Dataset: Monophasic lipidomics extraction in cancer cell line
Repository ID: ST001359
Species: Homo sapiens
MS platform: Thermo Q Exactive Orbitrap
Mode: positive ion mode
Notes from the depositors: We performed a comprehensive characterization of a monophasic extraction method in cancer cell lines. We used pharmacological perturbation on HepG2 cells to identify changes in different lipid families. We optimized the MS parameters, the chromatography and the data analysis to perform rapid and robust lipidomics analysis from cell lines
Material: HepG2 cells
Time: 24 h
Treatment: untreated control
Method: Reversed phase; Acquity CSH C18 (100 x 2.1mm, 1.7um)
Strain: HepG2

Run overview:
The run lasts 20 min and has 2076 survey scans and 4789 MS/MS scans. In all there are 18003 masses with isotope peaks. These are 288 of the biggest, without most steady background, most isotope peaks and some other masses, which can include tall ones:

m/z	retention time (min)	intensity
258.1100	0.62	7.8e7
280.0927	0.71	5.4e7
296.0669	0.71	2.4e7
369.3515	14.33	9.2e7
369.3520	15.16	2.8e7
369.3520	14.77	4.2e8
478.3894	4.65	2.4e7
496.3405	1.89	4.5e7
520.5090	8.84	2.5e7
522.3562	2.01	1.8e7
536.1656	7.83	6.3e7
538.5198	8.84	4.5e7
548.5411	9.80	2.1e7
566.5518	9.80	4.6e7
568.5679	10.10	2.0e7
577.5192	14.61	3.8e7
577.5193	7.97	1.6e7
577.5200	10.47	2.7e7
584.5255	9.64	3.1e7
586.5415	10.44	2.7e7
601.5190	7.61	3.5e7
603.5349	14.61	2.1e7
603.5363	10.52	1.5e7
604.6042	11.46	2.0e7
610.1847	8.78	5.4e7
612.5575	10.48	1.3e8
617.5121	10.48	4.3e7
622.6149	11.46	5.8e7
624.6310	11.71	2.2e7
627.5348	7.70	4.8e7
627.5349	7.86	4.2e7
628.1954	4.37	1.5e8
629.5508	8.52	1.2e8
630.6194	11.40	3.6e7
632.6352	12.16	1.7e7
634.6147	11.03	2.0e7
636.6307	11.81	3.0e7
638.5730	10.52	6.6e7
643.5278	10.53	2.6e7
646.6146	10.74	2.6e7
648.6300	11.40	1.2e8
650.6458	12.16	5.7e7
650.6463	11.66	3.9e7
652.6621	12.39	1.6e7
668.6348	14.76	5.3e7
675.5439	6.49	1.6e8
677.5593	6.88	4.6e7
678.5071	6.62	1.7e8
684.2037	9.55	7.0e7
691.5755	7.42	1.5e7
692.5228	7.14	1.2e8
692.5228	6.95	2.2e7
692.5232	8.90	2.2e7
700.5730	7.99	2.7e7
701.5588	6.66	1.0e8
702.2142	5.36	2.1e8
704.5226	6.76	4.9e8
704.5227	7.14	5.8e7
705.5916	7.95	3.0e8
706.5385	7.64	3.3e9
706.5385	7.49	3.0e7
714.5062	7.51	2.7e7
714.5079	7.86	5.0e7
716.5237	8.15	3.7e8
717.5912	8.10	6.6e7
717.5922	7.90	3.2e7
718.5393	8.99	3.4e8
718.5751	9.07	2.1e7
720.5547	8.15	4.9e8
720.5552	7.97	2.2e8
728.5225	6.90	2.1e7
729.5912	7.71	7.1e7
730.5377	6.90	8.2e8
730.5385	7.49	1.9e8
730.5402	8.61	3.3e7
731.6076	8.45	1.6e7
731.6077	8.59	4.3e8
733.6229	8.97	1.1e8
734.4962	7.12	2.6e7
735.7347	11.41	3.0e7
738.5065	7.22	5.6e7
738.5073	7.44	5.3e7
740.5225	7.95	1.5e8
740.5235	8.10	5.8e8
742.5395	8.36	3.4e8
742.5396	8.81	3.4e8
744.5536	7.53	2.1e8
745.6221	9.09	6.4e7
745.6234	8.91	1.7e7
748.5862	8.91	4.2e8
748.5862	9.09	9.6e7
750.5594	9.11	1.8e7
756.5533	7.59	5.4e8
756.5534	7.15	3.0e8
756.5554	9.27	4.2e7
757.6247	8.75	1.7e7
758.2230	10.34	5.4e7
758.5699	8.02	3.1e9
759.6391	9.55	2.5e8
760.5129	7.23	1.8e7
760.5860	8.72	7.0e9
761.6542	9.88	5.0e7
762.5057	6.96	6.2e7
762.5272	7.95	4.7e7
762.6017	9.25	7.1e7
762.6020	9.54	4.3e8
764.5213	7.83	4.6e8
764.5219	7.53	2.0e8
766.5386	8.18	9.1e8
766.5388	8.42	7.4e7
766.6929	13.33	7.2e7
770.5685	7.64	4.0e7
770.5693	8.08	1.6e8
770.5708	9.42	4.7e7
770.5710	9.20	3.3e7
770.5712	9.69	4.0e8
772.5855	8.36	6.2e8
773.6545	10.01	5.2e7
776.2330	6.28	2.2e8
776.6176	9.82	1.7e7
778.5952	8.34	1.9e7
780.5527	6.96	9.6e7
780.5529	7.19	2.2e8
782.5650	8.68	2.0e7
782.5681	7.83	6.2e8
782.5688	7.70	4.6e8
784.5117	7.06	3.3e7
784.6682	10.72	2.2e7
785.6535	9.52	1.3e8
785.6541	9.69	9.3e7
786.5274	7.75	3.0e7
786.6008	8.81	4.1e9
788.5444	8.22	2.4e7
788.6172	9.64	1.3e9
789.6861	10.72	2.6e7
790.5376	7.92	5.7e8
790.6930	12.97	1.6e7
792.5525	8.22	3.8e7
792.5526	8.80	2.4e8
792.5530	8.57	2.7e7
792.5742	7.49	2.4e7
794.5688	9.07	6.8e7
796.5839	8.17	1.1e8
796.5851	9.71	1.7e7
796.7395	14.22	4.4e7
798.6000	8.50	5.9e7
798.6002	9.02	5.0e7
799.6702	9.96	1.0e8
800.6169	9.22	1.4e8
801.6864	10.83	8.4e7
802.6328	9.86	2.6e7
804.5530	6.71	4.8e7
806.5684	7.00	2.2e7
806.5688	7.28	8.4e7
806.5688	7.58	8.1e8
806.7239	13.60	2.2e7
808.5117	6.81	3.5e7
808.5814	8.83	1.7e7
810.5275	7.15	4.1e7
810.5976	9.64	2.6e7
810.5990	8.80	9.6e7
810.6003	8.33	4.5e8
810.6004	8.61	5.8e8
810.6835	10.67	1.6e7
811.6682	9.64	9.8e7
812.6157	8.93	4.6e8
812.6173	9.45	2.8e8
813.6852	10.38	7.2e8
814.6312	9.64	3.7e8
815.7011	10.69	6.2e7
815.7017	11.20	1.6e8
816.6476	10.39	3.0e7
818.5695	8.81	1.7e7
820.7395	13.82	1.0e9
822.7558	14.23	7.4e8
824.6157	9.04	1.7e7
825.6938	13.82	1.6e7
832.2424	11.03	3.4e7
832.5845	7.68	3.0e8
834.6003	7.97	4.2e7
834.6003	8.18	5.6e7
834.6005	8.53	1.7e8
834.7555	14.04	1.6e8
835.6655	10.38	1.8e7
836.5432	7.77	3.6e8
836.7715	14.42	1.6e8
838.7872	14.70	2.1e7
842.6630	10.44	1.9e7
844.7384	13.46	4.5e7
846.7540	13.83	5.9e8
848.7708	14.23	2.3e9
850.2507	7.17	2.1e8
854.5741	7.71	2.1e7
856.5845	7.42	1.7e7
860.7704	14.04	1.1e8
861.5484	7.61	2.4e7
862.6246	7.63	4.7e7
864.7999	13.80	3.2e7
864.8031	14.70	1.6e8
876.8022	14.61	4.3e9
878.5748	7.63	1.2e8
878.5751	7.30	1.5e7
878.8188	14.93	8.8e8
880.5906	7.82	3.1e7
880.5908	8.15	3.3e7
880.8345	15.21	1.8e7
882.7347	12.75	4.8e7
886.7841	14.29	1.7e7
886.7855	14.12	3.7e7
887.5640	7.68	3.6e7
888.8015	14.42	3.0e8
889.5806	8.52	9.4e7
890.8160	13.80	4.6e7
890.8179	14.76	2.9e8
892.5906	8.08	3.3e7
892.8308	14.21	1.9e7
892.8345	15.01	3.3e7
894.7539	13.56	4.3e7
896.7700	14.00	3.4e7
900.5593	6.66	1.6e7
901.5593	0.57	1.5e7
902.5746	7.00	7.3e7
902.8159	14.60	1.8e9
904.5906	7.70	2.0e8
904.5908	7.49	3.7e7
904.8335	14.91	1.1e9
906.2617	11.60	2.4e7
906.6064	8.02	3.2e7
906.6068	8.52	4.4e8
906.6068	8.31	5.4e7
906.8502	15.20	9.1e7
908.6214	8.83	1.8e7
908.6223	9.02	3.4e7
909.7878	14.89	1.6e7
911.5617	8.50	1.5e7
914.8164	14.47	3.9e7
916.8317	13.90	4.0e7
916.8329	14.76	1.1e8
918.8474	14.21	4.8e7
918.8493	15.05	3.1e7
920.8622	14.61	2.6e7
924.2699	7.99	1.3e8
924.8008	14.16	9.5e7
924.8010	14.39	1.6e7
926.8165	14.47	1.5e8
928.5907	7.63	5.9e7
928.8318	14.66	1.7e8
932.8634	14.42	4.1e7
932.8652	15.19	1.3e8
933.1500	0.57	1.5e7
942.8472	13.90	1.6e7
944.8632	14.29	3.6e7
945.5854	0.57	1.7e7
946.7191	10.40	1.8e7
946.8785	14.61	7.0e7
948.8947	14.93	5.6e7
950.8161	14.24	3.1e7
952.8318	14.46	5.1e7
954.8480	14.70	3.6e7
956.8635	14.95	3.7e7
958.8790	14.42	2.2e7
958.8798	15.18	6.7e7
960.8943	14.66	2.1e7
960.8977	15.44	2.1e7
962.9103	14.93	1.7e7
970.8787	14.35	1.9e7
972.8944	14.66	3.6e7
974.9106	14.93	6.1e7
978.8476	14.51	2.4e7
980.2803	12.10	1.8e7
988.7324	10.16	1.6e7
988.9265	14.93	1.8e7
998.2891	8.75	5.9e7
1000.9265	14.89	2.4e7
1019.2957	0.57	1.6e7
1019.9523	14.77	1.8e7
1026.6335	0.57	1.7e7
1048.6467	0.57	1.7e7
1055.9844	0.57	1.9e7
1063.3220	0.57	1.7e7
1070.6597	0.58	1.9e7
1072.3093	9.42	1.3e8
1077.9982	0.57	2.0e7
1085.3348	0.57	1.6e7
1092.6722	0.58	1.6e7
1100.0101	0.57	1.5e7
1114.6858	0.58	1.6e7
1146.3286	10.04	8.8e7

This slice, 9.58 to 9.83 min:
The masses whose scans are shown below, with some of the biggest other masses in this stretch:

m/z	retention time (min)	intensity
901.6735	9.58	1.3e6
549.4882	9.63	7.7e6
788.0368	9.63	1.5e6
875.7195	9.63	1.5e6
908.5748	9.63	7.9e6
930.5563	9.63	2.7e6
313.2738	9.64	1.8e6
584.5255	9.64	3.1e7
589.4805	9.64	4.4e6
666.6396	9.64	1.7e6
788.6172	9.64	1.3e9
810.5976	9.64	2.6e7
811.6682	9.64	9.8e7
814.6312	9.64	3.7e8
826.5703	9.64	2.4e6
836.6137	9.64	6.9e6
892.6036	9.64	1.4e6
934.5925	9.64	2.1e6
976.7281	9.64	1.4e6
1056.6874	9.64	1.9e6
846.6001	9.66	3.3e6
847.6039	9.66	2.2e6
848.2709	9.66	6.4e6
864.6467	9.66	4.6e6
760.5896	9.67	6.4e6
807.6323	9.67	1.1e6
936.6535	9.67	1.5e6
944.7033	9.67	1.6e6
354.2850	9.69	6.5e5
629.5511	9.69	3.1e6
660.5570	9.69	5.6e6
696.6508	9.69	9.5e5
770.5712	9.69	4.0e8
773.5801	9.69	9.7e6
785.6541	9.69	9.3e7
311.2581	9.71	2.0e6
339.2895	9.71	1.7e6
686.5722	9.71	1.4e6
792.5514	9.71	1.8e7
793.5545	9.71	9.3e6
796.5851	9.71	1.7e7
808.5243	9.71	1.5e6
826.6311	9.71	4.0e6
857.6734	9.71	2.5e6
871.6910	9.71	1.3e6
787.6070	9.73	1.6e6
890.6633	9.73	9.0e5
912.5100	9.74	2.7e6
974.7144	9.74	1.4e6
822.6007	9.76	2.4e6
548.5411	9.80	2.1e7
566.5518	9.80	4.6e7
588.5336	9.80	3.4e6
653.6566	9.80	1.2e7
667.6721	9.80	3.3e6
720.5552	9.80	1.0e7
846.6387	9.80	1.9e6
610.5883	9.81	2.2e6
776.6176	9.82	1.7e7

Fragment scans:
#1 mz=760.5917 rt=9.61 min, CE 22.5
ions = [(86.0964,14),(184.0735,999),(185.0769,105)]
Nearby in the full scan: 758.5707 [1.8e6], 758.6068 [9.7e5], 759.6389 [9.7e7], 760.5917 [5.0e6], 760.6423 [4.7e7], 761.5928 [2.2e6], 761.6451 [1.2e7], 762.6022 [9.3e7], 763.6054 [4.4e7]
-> Ion C42H83NO8P+, likely [M+H]+ of C42H82NO8P; structure open. Estimated probability 0.98. Likely class: Glycerophospholipids.
Assigned peaks:
  184.0735 C5H15NO4P+

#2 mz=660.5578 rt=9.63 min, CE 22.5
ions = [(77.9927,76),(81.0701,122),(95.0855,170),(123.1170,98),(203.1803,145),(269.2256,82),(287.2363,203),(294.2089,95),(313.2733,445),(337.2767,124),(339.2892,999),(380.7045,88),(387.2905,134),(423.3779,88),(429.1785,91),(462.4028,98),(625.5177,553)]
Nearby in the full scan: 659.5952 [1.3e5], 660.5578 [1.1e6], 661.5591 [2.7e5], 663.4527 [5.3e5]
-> DG 38:5, C41H70O5, [M+NH4]+; diacylglycerol by its class-specific fragments.
Assigned peaks:
  625.5177 C41H69O4+ (loss of H2O + NH3)
  387.2905 C25H39O3+
  339.2892 C21H39O3+
  337.2767 C24H35N+•
  313.2733 C19H37O3+
  287.2363 C20H31O+
  269.2256 C20H29+
  203.1803 C15H23+
  123.1170 C9H15+
  95.0855 C7H11+
  81.0701 C6H9+

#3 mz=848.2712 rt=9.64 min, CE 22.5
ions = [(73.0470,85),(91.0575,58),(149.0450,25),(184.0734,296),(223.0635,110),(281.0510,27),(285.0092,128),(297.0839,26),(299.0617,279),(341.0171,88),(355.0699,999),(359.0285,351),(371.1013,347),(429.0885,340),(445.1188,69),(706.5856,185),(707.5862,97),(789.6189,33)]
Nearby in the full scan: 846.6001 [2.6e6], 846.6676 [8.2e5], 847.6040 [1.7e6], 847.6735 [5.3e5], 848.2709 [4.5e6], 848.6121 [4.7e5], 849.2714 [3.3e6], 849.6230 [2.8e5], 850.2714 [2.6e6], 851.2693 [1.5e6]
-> Reads as siloxane background ion. Estimated probability 0.95.

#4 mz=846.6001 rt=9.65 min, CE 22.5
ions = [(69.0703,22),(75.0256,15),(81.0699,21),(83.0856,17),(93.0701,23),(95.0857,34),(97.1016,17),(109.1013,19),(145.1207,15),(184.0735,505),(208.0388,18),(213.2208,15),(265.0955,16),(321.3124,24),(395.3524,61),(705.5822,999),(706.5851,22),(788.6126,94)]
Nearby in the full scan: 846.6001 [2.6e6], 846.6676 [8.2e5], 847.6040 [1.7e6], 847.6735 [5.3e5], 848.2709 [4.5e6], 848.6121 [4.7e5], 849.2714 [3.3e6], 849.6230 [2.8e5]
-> Ion formula C49H85NO8P+; adduct and structure open. Estimated probability 0.92. Likely class: Glycerophospholipids.
Assigned peaks:
  705.5822 C47H77O4+
  395.3524 C25H47O3+
  184.0735 C5H15NO4P+

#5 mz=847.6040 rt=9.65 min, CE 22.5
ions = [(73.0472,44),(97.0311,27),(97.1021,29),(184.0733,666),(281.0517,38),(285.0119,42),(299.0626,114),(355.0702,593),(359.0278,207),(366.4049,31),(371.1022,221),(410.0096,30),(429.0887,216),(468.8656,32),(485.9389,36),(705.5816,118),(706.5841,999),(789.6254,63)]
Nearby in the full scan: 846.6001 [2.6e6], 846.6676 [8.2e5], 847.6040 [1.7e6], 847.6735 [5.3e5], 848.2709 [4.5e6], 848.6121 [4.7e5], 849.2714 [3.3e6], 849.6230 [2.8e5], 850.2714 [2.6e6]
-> Ion formula C49H85NO8P+; adduct and structure open. Estimated probability 0.90. Likely class: Glycerophospholipids. What was isolated is the M+1 isotope of that ion. The spectrum may be mixed.

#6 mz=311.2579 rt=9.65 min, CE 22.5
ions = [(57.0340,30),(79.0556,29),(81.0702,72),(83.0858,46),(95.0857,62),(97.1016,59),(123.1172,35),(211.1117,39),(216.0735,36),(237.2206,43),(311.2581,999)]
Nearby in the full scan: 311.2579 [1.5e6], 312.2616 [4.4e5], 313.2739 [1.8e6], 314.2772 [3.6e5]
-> Ion formula C19H35O3+; adduct and structure open. Estimated probability 0.96. Likely class: Glycerolipids. May be an in-source fragment.
Assigned peaks:
  311.2581 precursor
  237.2206 C16H29O+ (loss of C3H6O2)
  123.1172 C9H15+
  97.1016 C7H13+
  95.0857 C7H11+
  83.0858 C6H11+
  81.0702 C6H9+
  57.0340 C3H5O+

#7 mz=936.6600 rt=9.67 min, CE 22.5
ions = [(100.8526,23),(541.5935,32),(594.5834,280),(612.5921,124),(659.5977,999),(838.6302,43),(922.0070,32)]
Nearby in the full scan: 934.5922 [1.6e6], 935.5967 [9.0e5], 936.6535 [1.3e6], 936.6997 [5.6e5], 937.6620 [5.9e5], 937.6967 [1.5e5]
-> Level 4: C49H95NO13P+.
Assigned peaks:
  659.5977 C43H79O4+
  612.5921 C38H78NO4+
  594.5834 C38H76NO3+

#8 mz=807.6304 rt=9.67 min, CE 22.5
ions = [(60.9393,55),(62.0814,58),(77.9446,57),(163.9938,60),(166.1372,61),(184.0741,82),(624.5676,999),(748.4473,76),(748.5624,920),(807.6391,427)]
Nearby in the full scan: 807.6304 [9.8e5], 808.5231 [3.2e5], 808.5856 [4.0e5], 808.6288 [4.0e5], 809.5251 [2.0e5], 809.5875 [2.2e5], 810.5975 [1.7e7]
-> [M+Na]+ of SM 40:2;O2, C45H89N2O6P. Estimated probability 0.98.
Assigned peaks:
  807.6391 precursor
  748.5624 C42H80NNaO6P+ (loss of C3H9N)

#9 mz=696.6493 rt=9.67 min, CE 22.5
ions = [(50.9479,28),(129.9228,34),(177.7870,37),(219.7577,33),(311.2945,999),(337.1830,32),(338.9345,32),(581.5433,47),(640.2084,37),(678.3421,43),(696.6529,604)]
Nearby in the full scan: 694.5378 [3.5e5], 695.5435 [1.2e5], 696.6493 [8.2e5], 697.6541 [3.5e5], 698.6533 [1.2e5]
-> Ion formula probably C43H86NO5+. Estimated probability 0.50.
Assigned peaks:
  696.6529 precursor
  311.2945 C20H39O2+
Possible structures for C43H86NO5 [M]+ (probability):
  2-hydroxyethyl-methyl-bis(2-octadecanoyloxyethyl)azanium, CCCCCCCCCCCCCCCCCC(=O)OCC[N+](C)(CCO)CCOC(=O)CCCCCCCCCCCCCCCCC: 0.22
  not listed: 0.78

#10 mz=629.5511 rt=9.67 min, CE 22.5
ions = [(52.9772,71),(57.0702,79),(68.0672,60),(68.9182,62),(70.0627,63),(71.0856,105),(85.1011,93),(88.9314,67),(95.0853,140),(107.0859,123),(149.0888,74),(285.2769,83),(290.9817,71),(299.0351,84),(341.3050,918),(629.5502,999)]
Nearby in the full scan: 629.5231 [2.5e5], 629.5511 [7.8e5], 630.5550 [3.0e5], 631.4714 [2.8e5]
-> Ion formula probably C41H73O4+. This scan alone may not settle the call. Estimated probability 0.72.
Assigned peaks:
  629.5502 precursor
  341.3050 C21H41O3+
  107.0859 C8H11+
  95.0853 C7H11+
  85.1011 C6H13+
  71.0856 C5H11+
  57.0702 C4H9+

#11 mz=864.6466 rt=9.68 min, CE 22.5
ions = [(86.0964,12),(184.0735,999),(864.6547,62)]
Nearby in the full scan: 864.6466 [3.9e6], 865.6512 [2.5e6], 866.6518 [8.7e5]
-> Ion C50H91NO8P+, likely [M+H]+ of C50H90NO8P; structure open. Estimated probability 0.87. Likely class: Glycerophospholipids.
Assigned peaks:
  864.6547 precursor
  184.0735 C5H15NO4P+

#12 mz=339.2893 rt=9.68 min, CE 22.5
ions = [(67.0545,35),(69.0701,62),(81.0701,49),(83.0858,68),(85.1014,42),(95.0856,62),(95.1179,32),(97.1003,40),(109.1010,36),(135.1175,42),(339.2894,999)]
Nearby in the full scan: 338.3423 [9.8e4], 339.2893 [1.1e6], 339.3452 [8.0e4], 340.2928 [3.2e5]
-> Comes out with scan 2, which has this ion among its fragments, so it may be a piece formed before the scan. Going by this scan only: Ion formula C21H39O3+; adduct and structure open. Estimated probability 1.00. Likely class: Glycerolipids. May be an in-source fragment.
Assigned peaks:
  339.2894 precursor
  135.1175 C10H15+
  109.1010 C8H13+
  97.1003 C7H13+
  95.0856 C7H11+
  85.1014 C6H13+
  83.0858 C6H11+
  81.0701 C6H9+
  69.0701 C5H9+
  67.0545 C5H7+

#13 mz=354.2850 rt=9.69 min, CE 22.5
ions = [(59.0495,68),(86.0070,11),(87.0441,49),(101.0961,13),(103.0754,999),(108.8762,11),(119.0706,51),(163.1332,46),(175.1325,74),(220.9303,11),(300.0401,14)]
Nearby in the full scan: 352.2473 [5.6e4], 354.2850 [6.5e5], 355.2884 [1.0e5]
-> Ion C17H40NO6+, likely [M+NH4]+ of C17H36O6; structure open. Estimated probability 0.93. Likely class: Organooxygen compounds.
Assigned peaks:
  175.1325 C9H19O3+
  163.1332 C8H19O3+
  119.0706 C5H11O3+
  103.0754 C5H11O2+
  87.0441 C4H7O2+
  59.0495 C3H7O+
Possible structures for C17H36O6 [M+NH4]+ (probability):
  CCCCOCCOCCOCOCCOCCOCCCC: 0.24
  not listed: 0.76

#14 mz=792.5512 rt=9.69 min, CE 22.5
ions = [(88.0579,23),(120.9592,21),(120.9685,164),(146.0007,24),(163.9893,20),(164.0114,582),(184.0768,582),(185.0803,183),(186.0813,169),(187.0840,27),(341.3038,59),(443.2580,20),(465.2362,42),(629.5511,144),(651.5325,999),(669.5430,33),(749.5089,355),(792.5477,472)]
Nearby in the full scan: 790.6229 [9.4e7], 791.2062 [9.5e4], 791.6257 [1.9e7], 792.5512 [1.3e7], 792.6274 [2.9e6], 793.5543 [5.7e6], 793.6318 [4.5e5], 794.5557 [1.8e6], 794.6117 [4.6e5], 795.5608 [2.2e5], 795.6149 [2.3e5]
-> Ion formula probably C43H80NNaO8P+. Estimated probability 0.82. Likely class: Glycerophospholipids.
Assigned peaks:
  792.5477 precursor
  749.5089 C41H75NaO8P+ (loss of C2H5N)
  465.2362 C23H39NaO6P+
  341.3038 C21H41O3+
  184.0768 C12H10NO+
  120.9685 C2H2O4P+

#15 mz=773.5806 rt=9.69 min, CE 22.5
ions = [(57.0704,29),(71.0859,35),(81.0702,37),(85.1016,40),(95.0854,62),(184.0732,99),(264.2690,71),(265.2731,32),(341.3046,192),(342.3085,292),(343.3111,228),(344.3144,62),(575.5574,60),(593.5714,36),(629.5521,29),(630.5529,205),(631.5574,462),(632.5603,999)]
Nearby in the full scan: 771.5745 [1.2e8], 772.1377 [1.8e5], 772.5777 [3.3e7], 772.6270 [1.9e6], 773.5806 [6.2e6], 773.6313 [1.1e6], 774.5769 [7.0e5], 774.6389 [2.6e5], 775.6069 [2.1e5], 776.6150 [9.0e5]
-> Ion formula probably C42H82N2O8P+. Estimated probability 0.76. Likely class: Glycerophospholipids.
Assigned peaks:
  632.5603 C40H74NO4+
  341.3046 C21H41O3+
  264.2690 C18H34N+
  184.0732 C5H15NO4P+
  95.0854 C7H11+
  85.1016 C6H13+

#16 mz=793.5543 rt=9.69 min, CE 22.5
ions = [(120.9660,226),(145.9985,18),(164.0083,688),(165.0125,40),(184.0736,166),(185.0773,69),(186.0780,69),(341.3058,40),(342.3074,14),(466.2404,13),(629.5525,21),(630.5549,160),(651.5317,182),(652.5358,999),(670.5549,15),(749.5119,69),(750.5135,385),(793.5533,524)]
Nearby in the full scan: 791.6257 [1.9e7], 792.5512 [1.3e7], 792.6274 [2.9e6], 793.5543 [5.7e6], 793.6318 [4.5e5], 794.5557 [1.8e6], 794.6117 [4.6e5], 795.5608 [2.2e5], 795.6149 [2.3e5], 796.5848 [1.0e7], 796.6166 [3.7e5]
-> Ion formula probably C43H80NNaO8P+. Estimated probability 0.80. Likely class: Glycerophospholipids. What was isolated is the M+1 isotope of that ion.

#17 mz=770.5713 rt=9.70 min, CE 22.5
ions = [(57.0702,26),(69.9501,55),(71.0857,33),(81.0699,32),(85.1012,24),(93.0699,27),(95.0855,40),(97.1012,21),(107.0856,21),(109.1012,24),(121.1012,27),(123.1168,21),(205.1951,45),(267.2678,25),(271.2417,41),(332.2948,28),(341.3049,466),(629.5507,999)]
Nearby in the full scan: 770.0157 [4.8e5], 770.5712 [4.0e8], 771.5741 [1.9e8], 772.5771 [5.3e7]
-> phosphatidylethanolamine; PE 38:3; C43H80NO8P; [M+H]+. Only the total of carbons and double bonds is known.
Assigned peaks:
  629.5507 C41H73O4+
  341.3049 C21H41O3+
  271.2417 C20H31+
  205.1951 C15H25+
  95.0855 C7H11+

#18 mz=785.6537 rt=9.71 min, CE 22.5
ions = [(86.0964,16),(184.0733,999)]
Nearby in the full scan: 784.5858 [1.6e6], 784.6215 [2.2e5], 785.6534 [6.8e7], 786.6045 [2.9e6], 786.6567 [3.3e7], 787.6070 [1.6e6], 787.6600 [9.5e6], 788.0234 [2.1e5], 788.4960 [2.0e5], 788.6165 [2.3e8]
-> Probably SM 40:2;O2, C45H89N2O6P, as [M+H]+. Estimated probability 0.89.
Assigned peaks:
  184.0733 C5H15NO4P+

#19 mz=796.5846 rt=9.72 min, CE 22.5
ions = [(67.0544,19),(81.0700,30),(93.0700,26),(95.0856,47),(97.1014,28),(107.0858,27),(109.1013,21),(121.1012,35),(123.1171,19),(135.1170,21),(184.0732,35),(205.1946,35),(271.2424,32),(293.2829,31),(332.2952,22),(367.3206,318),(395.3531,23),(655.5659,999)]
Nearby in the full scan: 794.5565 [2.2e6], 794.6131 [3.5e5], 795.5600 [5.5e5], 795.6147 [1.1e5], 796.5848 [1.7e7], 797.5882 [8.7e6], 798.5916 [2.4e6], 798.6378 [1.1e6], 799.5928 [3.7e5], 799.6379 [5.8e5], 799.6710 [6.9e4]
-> phosphatidylethanolamine; PE 40:4; C45H82NO8P; [M+H]+.
Assigned peaks:
  655.5659 C43H75O4+
  367.3206 C23H43O3+
  95.0856 C7H11+

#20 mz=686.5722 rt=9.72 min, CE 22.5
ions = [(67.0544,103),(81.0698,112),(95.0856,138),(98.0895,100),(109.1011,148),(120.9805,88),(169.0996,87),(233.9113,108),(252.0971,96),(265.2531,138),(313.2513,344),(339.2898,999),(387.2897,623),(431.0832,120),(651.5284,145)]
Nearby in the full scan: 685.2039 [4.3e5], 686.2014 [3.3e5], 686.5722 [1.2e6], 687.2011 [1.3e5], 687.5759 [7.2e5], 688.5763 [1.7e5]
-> Ion formula probably C43H76NO5+.
Assigned peaks:
  387.2897 C25H39O3+
  339.2898 C21H39O3+
  313.2513 C22H33O+
  265.2531 C18H33O+
  109.1011 C8H13+
  95.0856 C7H11+
  81.0698 C6H9+
  67.0544 C5H7+

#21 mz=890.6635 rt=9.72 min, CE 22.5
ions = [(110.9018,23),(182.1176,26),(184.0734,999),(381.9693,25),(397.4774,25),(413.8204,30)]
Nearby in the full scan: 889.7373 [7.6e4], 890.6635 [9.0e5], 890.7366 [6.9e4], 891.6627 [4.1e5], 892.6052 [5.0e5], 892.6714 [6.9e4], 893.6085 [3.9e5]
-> PC 44:6, C52H92NO8P, [M+H]+; phosphatidylcholine by its class-specific fragments.
Assigned peaks:
  184.0734 C5H15NO4P+

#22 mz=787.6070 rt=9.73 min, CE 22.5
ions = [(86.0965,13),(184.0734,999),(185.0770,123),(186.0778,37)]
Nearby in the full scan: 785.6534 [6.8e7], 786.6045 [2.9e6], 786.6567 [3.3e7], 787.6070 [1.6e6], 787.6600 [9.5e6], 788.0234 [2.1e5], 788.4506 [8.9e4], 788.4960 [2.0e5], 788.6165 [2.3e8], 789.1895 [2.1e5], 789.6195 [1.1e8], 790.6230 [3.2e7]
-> Ion formula C44H85NO8P+; adduct and structure open. Estimated probability 0.95. Likely class: Glycerophospholipids. What was isolated is the M+1 isotope of that ion. The spectrum may be mixed.

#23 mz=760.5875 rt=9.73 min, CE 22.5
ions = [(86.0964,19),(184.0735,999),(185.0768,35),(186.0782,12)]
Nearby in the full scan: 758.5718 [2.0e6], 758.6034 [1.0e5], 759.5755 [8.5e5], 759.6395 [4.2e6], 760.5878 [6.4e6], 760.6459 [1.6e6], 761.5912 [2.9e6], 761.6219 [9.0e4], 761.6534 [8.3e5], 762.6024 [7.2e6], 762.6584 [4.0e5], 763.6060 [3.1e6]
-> Ion C42H83NO8P+, likely [M+H]+ of C42H82NO8P; structure open. Estimated probability 0.98. Likely class: Glycerophospholipids.
Assigned peaks:
  184.0735 C5H15NO4P+

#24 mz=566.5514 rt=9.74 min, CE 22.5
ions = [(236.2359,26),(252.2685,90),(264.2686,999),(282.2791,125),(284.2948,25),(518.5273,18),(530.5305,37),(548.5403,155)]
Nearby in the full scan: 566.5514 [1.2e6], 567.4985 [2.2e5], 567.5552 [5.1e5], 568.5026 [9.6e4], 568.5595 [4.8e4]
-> Cer 18:1;O2/18:0, C36H71NO3, [M+H]+; ceramide by its class-specific fragments.
Assigned peaks:
  548.5403 C36H70NO2+ (loss of H2O)
  282.2791 C18H36NO+
  264.2686 C18H34N+
  252.2685 C17H34N+

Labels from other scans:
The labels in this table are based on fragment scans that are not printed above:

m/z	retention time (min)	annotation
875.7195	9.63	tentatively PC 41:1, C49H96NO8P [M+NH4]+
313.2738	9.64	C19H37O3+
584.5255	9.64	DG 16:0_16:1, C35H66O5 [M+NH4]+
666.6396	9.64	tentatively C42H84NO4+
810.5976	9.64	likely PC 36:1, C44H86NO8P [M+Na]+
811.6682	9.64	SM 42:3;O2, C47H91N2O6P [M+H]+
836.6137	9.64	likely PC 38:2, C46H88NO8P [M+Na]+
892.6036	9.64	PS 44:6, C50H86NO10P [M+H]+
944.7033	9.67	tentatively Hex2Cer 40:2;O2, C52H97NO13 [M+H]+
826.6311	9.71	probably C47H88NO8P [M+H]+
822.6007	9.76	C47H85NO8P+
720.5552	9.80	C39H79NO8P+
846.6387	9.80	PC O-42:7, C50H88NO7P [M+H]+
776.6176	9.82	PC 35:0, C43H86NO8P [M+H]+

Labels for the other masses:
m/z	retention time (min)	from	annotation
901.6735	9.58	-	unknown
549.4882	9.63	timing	probably [M+H-H2O]+ of the molecule that gives 584.5255 (DG 16:0_16:1)
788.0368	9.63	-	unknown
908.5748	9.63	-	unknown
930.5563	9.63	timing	probably [M+K]+ of the molecule that gives 892.6036 (PS 44:6)
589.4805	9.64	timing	probably [M+Na]+ of the molecule that gives 584.5255 (DG 16:0_16:1)
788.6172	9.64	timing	probably [M+H]+ of the molecule that gives 810.5976 (likely PC 36:1)
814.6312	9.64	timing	probably [M+H]+ of the molecule that gives 836.6137 (likely PC 38:2)
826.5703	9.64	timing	probably [M+K]+ of the molecule that gives 810.5976 (likely PC 36:1)
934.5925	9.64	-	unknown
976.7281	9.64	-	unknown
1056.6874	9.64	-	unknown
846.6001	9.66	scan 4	C49H85NO8P+
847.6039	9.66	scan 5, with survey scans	probably an isotope peak of 846.6001
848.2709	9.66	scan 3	probably a siloxane background ion
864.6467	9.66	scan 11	probably C50H90NO8P [M+H]+
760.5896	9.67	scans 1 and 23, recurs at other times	probably C42H82NO8P [M+H]+ (perhaps background, or a peak's tail)
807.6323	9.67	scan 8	SM 40:2;O2, C45H89N2O6P [M+Na]+
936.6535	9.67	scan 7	C49H95NO13P+
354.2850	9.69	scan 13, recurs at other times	probably C17H36O6 [M+NH4]+ (perhaps background, or a peak's tail)
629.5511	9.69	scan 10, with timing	C41H73O4+, probably an in-source fragment of the molecule that gives 770.5712 (PE 38:3)
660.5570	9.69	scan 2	DG 38:5, C41H70O5 [M+NH4]+
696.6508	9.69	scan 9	tentatively C43H86NO5+
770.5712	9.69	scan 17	PE 38:3, C43H80NO8P [M+H]+
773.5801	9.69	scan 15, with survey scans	probably an isotope peak of 770.5712, and not the ion that its scan alone suggests
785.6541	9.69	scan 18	likely SM 40:2;O2, C45H89N2O6P [M+H]+
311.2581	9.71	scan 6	C19H35O3+
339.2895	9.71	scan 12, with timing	C21H39O3+, probably an in-source fragment of the molecule that gives 660.5570 (DG 38:5)
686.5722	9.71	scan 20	tentatively C43H76NO5+
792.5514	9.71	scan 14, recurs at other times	tentatively C43H80NNaO8P+ (perhaps background, or a peak's tail)
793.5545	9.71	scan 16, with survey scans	probably an isotope peak of 792.5514
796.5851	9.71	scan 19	PE 40:4, C45H82NO8P [M+H]+
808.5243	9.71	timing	probably [M+K]+ of the molecule that gives 770.5712 (PE 38:3)
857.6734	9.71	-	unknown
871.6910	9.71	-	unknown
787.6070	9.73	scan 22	perhaps an isotope peak of C44H85NO8P+
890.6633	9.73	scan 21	PC 44:6, C52H92NO8P [M+H]+
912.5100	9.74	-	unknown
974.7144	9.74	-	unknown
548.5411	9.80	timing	probably [M+H-H2O]+ of the molecule that gives 566.5518 (Cer 18:1;O2/18:0)
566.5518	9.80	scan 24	Cer 18:1;O2/18:0, C36H71NO3 [M+H]+
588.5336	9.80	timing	probably [M+Na]+ of the molecule that gives 566.5518 (Cer 18:1;O2/18:0)
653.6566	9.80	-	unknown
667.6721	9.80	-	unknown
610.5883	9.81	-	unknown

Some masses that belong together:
- At 9.64 min, 3 masses probably come from one molecule, DG 16:0_16:1 (C35H66O5): 584.5255 [M+NH4]+, 589.4805 [M+Na]+ and 549.4882 [M+H-H2O]+.
- At 9.64 min, 3 masses probably come from one molecule, likely PC 36:1 (C44H86NO8P): 810.5976 [M+Na]+, 788.6172 [M+H]+ and 826.5703 [M+K]+.
- At 9.64 min, 2 masses probably come from one molecule, likely PC 38:2 (C46H88NO8P): 836.6137 [M+Na]+ and 814.6312 [M+H]+.
- At 9.64 min, 2 masses probably come from one molecule, PS 44:6 (C50H86NO10P): 892.6036 [M+H]+ and 930.5563 [M+K]+.
- At 9.69 min, 3 masses probably come from one molecule, PE 38:3 (C43H80NO8P): 770.5712 [M+H]+, 808.5243 [M+K]+ and 629.5511 fragment.
- At 9.69 min, 2 masses probably come from one molecule, DG 38:5 (C41H70O5): 660.5570 [M+NH4]+ and 339.2895 fragment.
- At 9.80 min, 3 masses probably come from one molecule, Cer 18:1;O2/18:0 (C36H71NO3): 566.5518 [M+H]+, 588.5336 [M+Na]+ and 548.5411 [M+H-H2O]+.